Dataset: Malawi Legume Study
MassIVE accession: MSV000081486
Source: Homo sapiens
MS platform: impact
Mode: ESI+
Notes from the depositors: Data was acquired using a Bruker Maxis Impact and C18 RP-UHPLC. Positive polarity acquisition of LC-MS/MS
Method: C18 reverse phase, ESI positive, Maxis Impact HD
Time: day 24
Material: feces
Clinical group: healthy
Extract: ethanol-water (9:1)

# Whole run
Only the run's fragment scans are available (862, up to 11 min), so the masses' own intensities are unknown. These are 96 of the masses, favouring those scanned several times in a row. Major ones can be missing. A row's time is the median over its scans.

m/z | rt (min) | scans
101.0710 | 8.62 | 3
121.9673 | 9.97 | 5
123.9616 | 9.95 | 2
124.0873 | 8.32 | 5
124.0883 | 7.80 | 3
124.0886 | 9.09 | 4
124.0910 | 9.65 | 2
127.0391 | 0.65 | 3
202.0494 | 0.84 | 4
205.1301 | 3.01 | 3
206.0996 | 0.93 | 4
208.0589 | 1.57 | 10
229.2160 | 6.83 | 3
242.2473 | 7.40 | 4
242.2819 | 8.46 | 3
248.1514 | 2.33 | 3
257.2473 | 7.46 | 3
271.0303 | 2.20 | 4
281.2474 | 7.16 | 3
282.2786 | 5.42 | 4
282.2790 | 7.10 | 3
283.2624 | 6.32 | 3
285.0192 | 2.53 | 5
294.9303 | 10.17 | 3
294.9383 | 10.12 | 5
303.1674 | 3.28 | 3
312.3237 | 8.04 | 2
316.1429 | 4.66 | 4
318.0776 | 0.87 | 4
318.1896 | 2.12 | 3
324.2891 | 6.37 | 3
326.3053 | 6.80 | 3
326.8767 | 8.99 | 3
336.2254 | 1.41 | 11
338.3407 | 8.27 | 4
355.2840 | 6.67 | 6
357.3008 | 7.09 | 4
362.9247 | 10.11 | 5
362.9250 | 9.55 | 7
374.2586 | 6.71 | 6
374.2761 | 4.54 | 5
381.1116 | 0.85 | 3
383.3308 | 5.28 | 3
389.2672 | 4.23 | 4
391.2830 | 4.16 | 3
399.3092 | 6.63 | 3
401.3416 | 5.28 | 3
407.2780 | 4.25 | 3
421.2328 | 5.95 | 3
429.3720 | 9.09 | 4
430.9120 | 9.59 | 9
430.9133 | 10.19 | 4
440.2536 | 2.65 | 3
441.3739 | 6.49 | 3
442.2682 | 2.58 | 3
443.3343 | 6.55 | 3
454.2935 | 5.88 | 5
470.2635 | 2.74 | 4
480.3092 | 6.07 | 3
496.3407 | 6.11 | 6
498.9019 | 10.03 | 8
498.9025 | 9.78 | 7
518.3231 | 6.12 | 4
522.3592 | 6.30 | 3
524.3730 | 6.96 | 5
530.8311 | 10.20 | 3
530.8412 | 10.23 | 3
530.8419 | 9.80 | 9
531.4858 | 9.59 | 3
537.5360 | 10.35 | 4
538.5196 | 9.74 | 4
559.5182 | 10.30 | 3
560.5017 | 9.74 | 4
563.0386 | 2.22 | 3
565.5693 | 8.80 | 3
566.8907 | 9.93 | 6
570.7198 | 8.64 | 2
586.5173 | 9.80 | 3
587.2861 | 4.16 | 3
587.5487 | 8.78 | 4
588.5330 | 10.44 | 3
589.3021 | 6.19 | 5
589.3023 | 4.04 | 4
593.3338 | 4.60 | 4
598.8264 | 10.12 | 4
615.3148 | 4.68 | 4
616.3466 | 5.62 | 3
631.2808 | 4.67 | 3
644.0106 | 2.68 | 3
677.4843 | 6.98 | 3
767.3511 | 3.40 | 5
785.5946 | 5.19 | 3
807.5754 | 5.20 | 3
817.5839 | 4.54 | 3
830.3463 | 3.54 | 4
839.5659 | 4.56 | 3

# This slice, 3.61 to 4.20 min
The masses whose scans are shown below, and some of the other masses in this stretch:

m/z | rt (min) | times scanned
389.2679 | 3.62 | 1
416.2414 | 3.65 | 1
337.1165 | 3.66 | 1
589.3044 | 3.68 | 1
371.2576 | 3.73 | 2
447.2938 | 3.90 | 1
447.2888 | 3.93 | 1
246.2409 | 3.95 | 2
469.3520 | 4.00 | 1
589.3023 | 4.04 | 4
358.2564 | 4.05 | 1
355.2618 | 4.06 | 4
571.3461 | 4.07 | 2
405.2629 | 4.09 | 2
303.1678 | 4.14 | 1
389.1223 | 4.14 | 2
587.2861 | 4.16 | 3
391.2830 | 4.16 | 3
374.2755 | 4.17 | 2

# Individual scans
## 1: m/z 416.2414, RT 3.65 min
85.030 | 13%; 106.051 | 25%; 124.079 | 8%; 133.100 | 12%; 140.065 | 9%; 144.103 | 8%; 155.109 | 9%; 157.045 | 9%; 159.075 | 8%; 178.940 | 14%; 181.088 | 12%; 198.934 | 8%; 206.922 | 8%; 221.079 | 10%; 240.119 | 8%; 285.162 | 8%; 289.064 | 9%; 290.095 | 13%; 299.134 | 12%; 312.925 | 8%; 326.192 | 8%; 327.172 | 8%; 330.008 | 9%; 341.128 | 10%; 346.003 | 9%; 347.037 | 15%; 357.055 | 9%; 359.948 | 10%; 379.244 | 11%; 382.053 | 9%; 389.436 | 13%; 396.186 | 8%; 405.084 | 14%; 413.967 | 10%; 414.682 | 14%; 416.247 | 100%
Ion formula probably C24H34NO5+. This scan alone may not settle the call.

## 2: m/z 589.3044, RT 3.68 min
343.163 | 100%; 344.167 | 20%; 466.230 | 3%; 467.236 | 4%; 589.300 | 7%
Tentatively C=CC1=C(C)C(CC2=NC(=Cc3[nH]c(CC4NC(=O)C(C)=C4CC)c(C)c3CCC(=O)O)C(CCC(=O)O)=C2C)NC1=O (C33H40N4O6, [M+H]+). Confidence 0.55. Class: Tetrapyrroles and derivatives.
Candidates for C33H40N4O6 [M+H]+, with the chance of each:
- 0.55 C=CC1=C(C)C(CC2=NC(=Cc3[nH]c(CC4NC(=O)C(C)=C4CC)c(C)c3CCC(=O)O)C(CCC(=O)O)=C2C)NC1=O
- 0.45 not listed

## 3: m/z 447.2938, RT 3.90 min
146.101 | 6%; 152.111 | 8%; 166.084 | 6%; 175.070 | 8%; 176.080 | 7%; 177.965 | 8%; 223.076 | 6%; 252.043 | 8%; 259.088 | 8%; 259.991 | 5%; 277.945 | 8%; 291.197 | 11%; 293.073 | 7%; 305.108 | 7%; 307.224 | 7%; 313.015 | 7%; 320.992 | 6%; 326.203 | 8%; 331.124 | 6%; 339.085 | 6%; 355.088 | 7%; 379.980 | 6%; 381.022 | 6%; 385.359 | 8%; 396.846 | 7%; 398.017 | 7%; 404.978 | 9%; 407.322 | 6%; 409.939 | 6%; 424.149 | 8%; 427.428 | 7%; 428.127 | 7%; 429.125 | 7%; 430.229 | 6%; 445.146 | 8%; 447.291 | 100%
Ion formula probably C21H44NaO8+. This ion alone may not settle the call.

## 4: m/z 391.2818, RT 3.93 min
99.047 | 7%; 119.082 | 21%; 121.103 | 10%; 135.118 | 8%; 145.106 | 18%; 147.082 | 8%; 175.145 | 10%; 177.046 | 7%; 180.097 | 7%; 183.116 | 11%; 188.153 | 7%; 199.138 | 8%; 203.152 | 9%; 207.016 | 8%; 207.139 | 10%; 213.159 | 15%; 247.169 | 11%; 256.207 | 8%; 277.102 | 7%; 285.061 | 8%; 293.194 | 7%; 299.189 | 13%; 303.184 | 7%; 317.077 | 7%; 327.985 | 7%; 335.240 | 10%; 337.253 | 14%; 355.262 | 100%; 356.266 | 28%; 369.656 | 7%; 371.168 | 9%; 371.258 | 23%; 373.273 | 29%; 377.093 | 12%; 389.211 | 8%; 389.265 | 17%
Ion formula probably C24H39O4+. Confidence 0.55. Class: Steroids and steroid derivatives.
Fragment ions:
- 373.273 = C24H37O3+ (loss of H2O)
- 355.262 = C24H35O2+ (loss of 2 H2O)
- 337.253 = C24H33O+ (loss of 3 H2O)
- 247.169 = C16H23O2+ (loss of C8H16O2)
- 207.139 = C13H19O2+ (loss of C11H20O2)
- 183.116 = C14H15+
- 135.118 = C10H15+

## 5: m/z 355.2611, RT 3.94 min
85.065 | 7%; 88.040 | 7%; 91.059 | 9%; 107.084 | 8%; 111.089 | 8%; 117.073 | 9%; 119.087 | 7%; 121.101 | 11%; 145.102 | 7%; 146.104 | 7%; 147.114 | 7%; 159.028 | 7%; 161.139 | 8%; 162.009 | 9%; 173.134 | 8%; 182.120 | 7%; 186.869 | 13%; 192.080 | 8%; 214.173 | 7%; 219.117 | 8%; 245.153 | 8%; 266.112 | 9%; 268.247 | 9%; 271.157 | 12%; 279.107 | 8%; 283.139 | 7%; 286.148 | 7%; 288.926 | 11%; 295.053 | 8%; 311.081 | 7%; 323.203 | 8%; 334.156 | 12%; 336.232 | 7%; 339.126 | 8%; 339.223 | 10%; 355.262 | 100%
Ion formula probably C24H35O2+. This scan alone may not settle the call.

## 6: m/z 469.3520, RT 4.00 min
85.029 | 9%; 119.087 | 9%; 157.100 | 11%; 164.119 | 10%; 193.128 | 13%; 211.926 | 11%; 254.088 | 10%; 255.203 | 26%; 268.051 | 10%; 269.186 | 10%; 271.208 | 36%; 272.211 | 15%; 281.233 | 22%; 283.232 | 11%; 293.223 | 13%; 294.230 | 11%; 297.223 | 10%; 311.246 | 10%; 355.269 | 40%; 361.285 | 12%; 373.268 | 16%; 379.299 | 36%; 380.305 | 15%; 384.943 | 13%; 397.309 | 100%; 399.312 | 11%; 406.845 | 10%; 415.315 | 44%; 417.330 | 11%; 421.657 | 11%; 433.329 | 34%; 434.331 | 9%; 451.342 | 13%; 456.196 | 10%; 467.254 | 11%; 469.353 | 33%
Composition C27H49O6+; not identified further. This scan alone may not settle the call.

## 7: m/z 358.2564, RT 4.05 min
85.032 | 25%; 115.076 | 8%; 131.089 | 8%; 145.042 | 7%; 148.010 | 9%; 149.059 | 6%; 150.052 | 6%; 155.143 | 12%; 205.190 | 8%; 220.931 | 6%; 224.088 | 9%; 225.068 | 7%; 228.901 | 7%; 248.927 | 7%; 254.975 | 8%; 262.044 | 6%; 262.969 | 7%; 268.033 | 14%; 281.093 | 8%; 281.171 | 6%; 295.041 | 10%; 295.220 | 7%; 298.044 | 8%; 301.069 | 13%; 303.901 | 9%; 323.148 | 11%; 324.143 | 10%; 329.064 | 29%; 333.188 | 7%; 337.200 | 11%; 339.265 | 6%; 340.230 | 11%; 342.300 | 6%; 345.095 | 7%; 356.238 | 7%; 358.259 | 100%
Ion formula probably C19H36NO5+. This scan alone may not settle the call. Some main peaks are unassigned, so the spectrum may be mixed.

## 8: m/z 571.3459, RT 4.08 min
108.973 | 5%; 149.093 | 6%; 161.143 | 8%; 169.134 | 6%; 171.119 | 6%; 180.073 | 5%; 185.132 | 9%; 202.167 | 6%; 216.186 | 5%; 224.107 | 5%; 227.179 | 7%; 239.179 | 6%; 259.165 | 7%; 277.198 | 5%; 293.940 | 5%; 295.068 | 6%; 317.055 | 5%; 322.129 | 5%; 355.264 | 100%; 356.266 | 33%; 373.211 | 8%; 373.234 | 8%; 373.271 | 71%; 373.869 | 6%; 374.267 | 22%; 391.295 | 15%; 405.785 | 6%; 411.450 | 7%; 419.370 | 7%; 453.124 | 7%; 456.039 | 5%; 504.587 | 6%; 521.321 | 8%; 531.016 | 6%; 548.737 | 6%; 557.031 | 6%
Composition C30H51O10+; not identified further. This scan alone may not settle the call. Some main peaks are unassigned, so the spectrum may be mixed.

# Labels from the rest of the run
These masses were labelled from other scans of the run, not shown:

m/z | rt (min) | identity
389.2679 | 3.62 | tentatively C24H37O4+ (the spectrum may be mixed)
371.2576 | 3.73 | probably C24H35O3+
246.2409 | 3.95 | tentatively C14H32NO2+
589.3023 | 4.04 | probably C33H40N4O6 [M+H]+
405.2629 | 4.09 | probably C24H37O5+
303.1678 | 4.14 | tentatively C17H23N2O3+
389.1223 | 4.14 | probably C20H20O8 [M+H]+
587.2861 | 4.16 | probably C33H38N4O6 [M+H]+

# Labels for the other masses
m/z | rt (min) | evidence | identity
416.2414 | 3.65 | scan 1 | tentatively C24H34NO5+
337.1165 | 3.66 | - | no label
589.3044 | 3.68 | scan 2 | tentatively C=CC1=C(C)C(CC2=NC(=Cc3[nH]c(CC4NC(=O)C(C)=C4CC)c(C)c3CCC(=O)O)C(CCC(=O)O)=C2C)NC1=O, C33H40N4O6 [M+H]+
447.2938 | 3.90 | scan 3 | tentatively C21H44NaO8+
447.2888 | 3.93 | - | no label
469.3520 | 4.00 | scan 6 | probably C27H49O6+
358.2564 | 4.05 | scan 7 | tentatively C19H36NO5+ (the spectrum may be mixed)
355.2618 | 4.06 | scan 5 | tentatively C24H35O2+
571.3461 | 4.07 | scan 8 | probably C30H51O10+ (the spectrum may be mixed)
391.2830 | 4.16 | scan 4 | tentatively C24H39O4+
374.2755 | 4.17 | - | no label